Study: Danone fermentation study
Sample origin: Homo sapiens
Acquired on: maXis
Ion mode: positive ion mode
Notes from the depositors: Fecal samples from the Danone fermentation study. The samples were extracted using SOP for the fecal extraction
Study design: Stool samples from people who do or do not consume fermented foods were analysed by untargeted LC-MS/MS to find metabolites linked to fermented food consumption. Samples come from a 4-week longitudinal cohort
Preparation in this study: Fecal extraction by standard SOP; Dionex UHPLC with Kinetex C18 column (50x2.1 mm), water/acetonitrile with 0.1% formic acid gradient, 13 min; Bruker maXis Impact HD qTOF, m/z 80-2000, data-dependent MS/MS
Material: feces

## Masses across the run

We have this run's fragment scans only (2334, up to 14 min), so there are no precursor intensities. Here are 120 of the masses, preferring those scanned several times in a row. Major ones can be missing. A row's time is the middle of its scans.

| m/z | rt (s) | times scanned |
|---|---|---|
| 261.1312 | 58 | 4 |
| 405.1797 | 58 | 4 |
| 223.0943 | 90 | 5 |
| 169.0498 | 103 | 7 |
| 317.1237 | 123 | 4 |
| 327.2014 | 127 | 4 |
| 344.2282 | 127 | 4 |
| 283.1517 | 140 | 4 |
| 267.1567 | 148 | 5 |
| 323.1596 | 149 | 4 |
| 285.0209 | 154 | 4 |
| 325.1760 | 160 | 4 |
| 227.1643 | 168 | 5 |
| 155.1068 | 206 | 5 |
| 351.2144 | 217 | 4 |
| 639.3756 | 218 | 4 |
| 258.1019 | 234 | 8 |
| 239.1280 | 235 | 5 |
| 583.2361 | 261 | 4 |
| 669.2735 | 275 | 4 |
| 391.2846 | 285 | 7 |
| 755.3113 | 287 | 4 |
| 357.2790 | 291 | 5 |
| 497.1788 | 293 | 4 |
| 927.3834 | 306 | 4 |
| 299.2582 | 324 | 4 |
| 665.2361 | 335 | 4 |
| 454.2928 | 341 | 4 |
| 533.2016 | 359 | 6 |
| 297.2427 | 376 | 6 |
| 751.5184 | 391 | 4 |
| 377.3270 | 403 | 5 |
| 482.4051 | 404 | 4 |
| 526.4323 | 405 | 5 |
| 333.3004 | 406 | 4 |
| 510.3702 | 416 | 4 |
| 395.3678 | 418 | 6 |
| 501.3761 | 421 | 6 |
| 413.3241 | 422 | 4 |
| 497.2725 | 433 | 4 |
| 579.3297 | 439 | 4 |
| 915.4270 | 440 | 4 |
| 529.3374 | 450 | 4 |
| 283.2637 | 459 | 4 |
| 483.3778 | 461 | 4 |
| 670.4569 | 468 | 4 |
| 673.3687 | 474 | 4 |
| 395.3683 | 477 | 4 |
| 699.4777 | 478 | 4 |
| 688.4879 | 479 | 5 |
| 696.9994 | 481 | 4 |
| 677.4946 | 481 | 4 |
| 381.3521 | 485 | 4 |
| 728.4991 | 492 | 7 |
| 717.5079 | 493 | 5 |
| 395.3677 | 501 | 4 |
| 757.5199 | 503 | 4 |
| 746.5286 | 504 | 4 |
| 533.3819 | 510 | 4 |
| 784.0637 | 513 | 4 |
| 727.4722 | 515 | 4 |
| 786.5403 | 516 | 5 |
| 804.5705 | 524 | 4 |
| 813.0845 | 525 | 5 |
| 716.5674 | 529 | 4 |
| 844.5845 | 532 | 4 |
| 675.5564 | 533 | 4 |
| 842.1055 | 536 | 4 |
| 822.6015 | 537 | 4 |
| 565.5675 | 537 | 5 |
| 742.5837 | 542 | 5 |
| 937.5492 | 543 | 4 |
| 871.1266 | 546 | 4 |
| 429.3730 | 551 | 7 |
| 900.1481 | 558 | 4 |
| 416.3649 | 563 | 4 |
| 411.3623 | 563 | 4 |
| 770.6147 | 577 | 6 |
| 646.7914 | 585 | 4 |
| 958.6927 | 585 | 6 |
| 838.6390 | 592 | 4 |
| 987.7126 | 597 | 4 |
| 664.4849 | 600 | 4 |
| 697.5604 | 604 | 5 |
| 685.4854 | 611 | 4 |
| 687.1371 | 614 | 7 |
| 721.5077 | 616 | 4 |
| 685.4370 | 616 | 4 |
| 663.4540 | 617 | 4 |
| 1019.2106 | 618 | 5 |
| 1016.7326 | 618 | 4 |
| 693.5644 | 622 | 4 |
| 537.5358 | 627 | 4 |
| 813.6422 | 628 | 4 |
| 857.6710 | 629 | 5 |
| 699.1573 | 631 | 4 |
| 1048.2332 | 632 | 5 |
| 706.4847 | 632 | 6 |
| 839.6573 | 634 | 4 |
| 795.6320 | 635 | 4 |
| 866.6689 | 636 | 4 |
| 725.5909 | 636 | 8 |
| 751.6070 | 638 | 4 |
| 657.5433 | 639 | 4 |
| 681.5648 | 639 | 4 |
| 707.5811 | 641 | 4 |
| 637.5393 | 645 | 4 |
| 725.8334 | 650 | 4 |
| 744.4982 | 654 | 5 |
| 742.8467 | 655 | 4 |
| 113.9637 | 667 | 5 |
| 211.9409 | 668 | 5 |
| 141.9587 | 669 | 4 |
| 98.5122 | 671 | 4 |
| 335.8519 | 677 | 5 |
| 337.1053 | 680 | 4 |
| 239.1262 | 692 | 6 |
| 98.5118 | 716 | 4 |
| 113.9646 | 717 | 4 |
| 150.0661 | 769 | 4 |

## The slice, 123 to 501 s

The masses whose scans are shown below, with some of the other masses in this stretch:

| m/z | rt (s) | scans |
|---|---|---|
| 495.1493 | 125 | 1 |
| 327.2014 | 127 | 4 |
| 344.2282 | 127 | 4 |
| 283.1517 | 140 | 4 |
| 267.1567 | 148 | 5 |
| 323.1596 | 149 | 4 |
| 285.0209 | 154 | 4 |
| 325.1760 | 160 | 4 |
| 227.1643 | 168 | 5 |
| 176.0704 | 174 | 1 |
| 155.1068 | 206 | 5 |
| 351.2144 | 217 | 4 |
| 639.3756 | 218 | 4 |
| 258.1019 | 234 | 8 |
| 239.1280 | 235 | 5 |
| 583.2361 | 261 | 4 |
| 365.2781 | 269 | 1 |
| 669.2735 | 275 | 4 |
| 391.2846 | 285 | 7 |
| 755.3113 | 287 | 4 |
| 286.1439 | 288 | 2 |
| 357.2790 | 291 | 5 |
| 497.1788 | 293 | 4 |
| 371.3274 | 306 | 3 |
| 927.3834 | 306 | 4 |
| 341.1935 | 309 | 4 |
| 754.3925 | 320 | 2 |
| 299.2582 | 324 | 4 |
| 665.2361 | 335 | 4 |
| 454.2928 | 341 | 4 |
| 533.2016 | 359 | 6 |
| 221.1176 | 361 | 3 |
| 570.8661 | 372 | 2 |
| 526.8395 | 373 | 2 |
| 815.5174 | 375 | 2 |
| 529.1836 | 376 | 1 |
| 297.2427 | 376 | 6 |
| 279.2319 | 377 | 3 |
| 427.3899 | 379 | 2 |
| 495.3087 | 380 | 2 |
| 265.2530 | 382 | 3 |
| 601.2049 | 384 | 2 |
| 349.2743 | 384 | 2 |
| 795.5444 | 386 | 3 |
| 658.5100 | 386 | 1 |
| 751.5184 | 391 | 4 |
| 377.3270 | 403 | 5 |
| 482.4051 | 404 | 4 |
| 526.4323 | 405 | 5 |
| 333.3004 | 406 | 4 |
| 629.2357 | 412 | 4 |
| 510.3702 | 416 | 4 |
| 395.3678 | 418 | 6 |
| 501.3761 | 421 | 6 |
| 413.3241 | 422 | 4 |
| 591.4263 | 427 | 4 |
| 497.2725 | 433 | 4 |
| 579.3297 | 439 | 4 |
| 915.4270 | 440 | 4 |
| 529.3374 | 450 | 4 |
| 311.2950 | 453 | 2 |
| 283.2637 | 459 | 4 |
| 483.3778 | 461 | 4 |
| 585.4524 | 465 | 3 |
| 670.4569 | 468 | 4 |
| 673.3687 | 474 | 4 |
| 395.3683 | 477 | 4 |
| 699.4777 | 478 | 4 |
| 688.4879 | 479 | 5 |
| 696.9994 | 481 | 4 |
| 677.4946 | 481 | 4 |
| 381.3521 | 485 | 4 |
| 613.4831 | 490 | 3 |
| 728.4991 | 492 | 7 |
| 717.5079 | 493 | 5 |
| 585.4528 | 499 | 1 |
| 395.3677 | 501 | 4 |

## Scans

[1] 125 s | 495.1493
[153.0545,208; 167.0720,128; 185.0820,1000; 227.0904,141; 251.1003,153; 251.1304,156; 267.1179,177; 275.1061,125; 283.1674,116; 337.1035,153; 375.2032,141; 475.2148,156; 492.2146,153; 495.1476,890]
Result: Fragments with one fitting formula: 153.0545 C8H9O3+. No confident formula. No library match.

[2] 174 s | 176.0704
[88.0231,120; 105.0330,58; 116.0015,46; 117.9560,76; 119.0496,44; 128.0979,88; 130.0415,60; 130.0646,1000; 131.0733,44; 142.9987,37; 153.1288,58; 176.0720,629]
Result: Likely formula C10H9NO2 ([M+H]+, ion C10H10NO2+). (p = 0.99).
Candidates for C10H9NO2 [M+H]+, with the chance of each:
30% Indole-3-acetic acid, O=C(O)Cc1c[nH]c2ccccc12
70% not listed
Peak formulas, by exact mass:
176.0720 precursor
130.0646 C9H8N+ loss of CH2O2
119.0496 C8H7O+ loss of C2H3NO
105.0330 C7H5O+ loss of C3H5NO

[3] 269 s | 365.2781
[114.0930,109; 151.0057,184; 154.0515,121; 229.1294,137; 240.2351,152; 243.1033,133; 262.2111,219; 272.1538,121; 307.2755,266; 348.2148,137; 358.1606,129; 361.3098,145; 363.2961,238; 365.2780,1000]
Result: Tentatively Lauramidopropyl betaine, CCCCCCCCCCCC(=O)NCCC[N+](C)(C)CC(=O)[O-] or a related isomer (C19H38N2O3, [M+Na]+).

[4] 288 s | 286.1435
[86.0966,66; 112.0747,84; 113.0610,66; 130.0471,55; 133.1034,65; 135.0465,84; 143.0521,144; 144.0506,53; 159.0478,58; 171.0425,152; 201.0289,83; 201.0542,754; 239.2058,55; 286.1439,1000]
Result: Composition C17H20NO3+; not identified further. (p = 1.00). Class: Benzodioxoles.
Peak formulas, by exact mass:
286.1439 precursor
201.0542 C12H9O3+ loss of C5H11N
86.0966 C5H12N+

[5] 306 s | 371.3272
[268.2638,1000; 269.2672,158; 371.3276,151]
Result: Composition C21H43N2O3+; not identified further. (p = 0.99).
Peak formulas, by exact mass:
371.3276 precursor
268.2638 C17H34NO+

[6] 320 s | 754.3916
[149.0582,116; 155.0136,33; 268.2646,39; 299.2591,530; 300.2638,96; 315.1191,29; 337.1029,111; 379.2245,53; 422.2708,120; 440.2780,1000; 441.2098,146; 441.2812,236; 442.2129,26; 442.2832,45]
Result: Tentative formulas, best first: C40H56N3O11+, score 0.09. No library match.

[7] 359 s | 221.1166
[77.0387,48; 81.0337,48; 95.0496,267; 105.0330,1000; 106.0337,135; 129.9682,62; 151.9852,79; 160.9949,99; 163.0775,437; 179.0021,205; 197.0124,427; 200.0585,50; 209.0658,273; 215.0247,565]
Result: Likely formula C13H16O3 ([M+H]+, ion C13H17O3+). Some main peaks are unassigned, so the spectrum may be mixed.

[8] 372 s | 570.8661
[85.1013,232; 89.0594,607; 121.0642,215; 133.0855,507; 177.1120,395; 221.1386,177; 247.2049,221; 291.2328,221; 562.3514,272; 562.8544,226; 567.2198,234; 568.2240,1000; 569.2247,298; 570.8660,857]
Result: Fragments with one fitting formula: 89.0594 C4H9O2+, 85.1013 C6H13+. Often a marker: 89.0594 (polyethylene glycol unit); isomers are possible. No confident formula. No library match.

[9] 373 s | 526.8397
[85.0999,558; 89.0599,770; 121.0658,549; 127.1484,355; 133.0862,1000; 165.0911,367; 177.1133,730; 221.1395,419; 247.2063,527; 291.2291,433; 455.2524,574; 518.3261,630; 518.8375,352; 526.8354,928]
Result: Fragments with one fitting formula: 133.0862 C6H13O3+, 127.1484 C9H19+, 89.0599 C4H9O2+. Often a marker: 133.0862 (polyethylene glycol unit), 89.0599 (polyethylene glycol unit); isomers are possible. No confident formula. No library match.

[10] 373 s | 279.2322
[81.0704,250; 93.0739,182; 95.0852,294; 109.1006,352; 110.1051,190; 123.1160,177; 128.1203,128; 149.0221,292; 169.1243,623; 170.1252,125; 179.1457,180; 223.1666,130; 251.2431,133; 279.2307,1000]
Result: Composition C18H31O2+; not identified further. Some main peaks are unassigned, so the spectrum may be mixed.

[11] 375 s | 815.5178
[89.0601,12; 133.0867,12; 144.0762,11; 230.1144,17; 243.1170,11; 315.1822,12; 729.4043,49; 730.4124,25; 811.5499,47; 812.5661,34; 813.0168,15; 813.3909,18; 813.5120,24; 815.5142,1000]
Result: Tentative composition C41H76NaO14+. This ion alone may not settle the call.

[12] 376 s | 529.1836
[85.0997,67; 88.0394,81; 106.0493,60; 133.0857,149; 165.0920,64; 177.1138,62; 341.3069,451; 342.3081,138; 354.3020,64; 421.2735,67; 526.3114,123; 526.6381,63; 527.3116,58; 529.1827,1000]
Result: Fragments with one fitting formula: 106.0493 C3H8NO3+, 88.0394 C3H6NO2+. No confident formula. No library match.

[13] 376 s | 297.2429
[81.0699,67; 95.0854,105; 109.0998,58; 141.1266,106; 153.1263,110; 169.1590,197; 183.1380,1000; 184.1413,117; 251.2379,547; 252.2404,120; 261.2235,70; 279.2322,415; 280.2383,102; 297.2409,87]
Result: Likely formula C18H32O3 ([M+H]+, ion C18H33O3+). (p = 0.85).
Peak formulas, by exact mass:
297.2409 precursor
279.2322 C18H31O2+ loss of H2O
251.2379 C17H31O+ loss of CH2O2
183.1380 C11H19O2+
169.1590 C11H21O+
141.1266 C9H17O+
95.0854 C7H11+
81.0699 C6H9+

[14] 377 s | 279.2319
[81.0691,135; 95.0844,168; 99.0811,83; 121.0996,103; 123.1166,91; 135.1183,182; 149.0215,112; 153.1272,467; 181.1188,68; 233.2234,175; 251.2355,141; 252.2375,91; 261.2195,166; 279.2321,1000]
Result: Elutes with scan 13, and together they fit one molecule, C18H32O3, as [M+H]+ there and [M+H-H2O]+ here. That would make the ion C18H31O2+.

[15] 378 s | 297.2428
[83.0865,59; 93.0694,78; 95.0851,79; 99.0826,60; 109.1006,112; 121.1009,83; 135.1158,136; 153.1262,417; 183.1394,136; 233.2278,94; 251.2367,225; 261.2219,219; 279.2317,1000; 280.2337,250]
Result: Likely formula C18H32O3 ([M+H]+, ion C18H33O3+). (p = 0.84).
Peak formulas, by exact mass:
279.2317 C18H31O2+ loss of H2O
261.2219 C18H29O+ loss of 2 H2O
251.2367 C17H31O+ loss of CH2O2
121.1009 C9H13+
109.1006 C8H13+
95.0851 C7H11+
93.0694 C7H9+
83.0865 C6H11+

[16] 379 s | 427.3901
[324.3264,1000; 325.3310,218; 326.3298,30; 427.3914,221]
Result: Tentatively carboxymethyl-dimethyl-[3-(octadecanoylamino)propyl]azanium, CCCCCCCCCCCCCCCCCC(=O)NCCC[N+](C)(C)CC(=O)[O-] or a related isomer (C25H50N2O3, [M+H]+). (p = 0.69).
Peak formulas, by exact mass:
427.3914 precursor
324.3264 C21H42NO+

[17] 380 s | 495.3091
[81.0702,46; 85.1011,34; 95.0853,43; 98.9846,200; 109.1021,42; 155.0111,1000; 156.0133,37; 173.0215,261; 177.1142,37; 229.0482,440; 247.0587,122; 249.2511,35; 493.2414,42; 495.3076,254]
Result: Probably LPG O-18:2, C24H47O8P, as [M+H]+. (p = 0.73).
Peak formulas, by exact mass:
495.3076 precursor
247.0587 C6H16O8P+
229.0482 C6H14O7P+
173.0215 C3H10O6P+
155.0111 C3H8O5P+
109.1021 C8H13+
98.9846 H4O4P+
95.0853 C7H11+
81.0702 C6H9+

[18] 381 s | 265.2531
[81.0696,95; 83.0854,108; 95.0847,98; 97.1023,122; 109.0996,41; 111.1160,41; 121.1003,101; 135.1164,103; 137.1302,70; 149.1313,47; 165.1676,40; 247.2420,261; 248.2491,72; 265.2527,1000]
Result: Composition C18H33O+; not identified further. This scan alone may not settle the call. (p = 0.98).
Peak formulas, by exact mass:
265.2527 precursor
247.2420 C18H31+ loss of H2O
135.1164 C10H15+
121.1003 C9H13+
111.1160 C8H15+
95.0847 C7H11+
83.0854 C6H11+
81.0696 C6H9+

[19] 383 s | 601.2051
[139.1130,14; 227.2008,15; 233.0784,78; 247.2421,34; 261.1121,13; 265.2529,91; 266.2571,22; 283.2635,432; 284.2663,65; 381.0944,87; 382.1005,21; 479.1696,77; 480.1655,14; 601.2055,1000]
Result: Tentative composition C32H34NaO10+. This scan alone may not settle the call.

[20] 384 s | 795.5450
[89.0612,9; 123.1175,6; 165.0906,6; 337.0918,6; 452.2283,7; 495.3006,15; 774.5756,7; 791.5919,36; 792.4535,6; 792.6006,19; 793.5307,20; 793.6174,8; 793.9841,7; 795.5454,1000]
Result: Tentative composition C39H80NaO14+. This ion alone may not settle the call.

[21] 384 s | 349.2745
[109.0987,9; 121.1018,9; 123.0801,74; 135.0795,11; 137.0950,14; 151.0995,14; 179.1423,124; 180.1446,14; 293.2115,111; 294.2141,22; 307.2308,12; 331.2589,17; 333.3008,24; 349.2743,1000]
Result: Likely formula C22H36O3 ([M+H]+, ion C22H37O3+). This scan alone may not settle the call. (p = 0.89).
Candidates for C22H36O3 [M+H]+, with the chance of each:
45% 12,15-Epoxy-13,14-dimethyleicosa-10,12,14-trienoic acid, CCCCCc1oc(C=CCCCCCCCCC(=O)O)c(C)c1C
4% 10-(4-octylfuran-3-yl)dec-8-enoic acid, CCCCCCCCc1cocc1CC=CCCCCCCC(=O)O
51% not listed
Peak formulas, by exact mass:
349.2743 precursor
293.2115 C18H29O3+ loss of C4H8
179.1423 C12H19O+
123.0801 C8H11O+
121.1018 C9H13+

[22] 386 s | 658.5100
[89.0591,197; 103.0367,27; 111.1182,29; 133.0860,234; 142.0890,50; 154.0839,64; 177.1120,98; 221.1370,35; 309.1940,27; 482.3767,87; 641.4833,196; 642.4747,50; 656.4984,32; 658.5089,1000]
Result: Likely formula C33H68O11 ([M+NH4]+, ion C33H72NO11+). (p = 0.74). Class: Organooxygen compounds.
Candidates for C33H68O11 [M+NH4]+, with the chance of each:
14% C13-Alcohol-10-ethoxylate, CCCCCCCCCCCCCOCCOCCOCCOCCOCCOCCOCCOCCOCCOCCO
86% not listed
Peak formulas, by exact mass:
658.5089 precursor
641.4833 C33H69O11+ loss of NH3
309.1940 C17H27NO4+•
177.1120 C8H17O4+
133.0860 C6H13O3+
89.0591 C4H9O2+

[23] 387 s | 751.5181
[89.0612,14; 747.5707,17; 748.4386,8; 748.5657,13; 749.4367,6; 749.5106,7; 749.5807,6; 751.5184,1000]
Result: Tentative composition C37H76NaO13+. This ion alone may not settle the call.

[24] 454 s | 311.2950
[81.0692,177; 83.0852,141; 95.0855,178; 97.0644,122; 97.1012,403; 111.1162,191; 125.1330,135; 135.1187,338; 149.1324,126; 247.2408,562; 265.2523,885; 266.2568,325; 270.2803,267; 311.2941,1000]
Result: Composition C20H39O2+; not identified further. (p = 1.00). Class: Fatty Acyls. May be an in-source fragment.
Peak formulas, by exact mass:
311.2941 precursor
265.2523 C18H33O+ loss of C2H6O
149.1324 C11H17+
125.1330 C9H17+
111.1162 C8H15+
97.1012 C7H13+
97.0644 C6H9O+
95.0855 C7H11+
83.0852 C6H11+
81.0692 C6H9+

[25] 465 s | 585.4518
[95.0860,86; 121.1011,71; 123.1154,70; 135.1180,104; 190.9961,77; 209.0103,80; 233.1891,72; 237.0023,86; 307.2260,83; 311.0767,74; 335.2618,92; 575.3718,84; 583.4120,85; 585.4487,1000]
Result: Tentative composition C37H61O5+.

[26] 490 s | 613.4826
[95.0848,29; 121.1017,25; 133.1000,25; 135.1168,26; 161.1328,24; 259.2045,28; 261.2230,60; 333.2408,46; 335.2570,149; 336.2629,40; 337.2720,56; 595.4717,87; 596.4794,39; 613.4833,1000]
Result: Likely formula C39H64O5 ([M+H]+, ion C39H65O5+). (p = 0.93). Class: Glycerolipids.
Peak formulas, by exact mass:
613.4833 precursor
596.4794 C39H64O4+•
595.4717 C39H63O4+ loss of H2O
335.2570 C21H35O3+
161.1328 C12H17+
135.1168 C10H15+
121.1017 C9H13+
95.0848 C7H11+

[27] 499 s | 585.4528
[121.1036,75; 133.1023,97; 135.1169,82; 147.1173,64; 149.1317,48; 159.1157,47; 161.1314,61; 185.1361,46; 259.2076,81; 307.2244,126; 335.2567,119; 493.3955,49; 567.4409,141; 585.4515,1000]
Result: Composition C37H61O5+; not identified further. This scan alone may not settle the call.

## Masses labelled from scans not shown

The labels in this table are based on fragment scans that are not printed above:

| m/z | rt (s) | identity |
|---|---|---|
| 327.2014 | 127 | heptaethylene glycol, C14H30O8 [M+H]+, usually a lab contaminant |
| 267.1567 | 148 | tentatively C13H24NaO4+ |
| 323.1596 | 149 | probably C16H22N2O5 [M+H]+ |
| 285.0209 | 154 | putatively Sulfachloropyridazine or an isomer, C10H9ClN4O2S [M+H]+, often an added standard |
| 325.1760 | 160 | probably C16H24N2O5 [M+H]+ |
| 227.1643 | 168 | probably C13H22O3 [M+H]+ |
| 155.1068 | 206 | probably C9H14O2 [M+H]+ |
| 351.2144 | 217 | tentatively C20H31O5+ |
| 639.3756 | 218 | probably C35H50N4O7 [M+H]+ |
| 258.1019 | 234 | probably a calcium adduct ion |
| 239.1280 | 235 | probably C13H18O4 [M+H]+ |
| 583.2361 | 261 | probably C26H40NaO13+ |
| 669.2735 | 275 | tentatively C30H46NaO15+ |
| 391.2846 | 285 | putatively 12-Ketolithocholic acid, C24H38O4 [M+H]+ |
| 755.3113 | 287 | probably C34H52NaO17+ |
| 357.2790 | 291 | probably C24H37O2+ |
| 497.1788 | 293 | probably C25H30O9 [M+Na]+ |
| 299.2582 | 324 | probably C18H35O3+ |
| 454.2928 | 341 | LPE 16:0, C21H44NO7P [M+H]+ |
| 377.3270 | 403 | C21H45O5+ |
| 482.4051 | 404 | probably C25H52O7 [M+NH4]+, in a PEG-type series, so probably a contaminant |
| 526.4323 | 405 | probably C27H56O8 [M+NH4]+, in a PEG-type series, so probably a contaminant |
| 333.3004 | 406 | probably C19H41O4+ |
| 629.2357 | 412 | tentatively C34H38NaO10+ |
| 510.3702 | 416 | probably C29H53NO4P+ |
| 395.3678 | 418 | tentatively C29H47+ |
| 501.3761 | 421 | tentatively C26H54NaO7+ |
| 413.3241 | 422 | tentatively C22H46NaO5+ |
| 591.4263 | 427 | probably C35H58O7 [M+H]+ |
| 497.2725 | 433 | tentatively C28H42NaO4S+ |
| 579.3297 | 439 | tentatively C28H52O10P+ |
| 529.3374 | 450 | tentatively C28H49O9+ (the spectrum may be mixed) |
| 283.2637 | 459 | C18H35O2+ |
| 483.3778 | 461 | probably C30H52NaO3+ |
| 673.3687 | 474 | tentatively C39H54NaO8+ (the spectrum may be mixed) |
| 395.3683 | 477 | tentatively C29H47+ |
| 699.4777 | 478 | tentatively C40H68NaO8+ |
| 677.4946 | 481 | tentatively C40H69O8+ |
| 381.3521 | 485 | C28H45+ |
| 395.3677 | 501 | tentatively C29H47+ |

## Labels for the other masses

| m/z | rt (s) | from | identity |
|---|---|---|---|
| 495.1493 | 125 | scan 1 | unknown |
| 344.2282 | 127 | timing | probably [M+NH4]+ of the molecule that gives 327.2014 (heptaethylene glycol), usually a lab contaminant |
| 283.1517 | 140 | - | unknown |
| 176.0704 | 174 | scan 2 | probably C10H9NO2 [M+H]+ |
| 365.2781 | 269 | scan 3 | tentatively Lauramidopropyl betaine or an isomer, C19H38N2O3 [M+Na]+, usually a lab contaminant |
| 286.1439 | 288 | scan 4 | C17H20NO3+ |
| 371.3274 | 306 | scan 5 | C21H43N2O3+ |
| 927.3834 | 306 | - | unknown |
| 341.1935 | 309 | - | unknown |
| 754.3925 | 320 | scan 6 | unknown |
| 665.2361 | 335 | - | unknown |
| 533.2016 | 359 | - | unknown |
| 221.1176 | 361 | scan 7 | probably C13H16O3 [M+H]+ (the spectrum may be mixed) |
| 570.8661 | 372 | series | probably a PEG-type polymer or detergent, in a series with steps of C2H4O |
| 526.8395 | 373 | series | probably a PEG-type polymer or detergent, in a series with steps of C2H4O |
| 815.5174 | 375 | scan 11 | tentatively C41H76NaO14+ |
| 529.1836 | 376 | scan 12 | unknown |
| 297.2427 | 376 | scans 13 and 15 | probably C18H32O3 [M+H]+ |
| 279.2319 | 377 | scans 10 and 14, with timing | probably [M+H-H2O]+ of the molecule that gives 297.2427 (C18H32O3) |
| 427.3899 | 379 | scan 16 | tentatively carboxymethyl-dimethyl-[3-(octadecanoylamino)propyl]azanium or an isomer, C25H50N2O3 [M+H]+, usually a lab contaminant |
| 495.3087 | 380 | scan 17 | likely LPG O-18:2, C24H47O8P [M+H]+ |
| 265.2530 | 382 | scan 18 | probably C18H33O+ |
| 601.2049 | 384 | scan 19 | tentatively C32H34NaO10+ |
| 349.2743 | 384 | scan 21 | probably C22H36O3 [M+H]+ |
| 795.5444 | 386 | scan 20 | tentatively C39H80NaO14+ |
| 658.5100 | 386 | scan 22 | probably C33H68O11 [M+NH4]+, in a PEG-type series, so probably a contaminant |
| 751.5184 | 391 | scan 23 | tentatively C37H76NaO13+ |
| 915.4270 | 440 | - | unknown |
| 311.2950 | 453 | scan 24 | C20H39O2+ |
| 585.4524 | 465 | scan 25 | tentatively C37H61O5+ |
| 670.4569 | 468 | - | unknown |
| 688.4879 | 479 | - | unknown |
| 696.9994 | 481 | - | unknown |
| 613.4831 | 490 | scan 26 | probably C39H64O5 [M+H]+ |
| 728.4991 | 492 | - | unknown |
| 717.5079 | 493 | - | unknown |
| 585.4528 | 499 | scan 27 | probably C37H61O5+ |

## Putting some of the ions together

- At 127 s, 2 masses probably come from one molecule, heptaethylene glycol (C14H30O8), usually a lab contaminant: 327.2014 [M+H]+ and 344.2282 [M+NH4]+.
- At 376 s, 2 masses probably come from one molecule, C18H32O3: 297.2427 [M+H]+ and 279.2319 [M+H-H2O]+.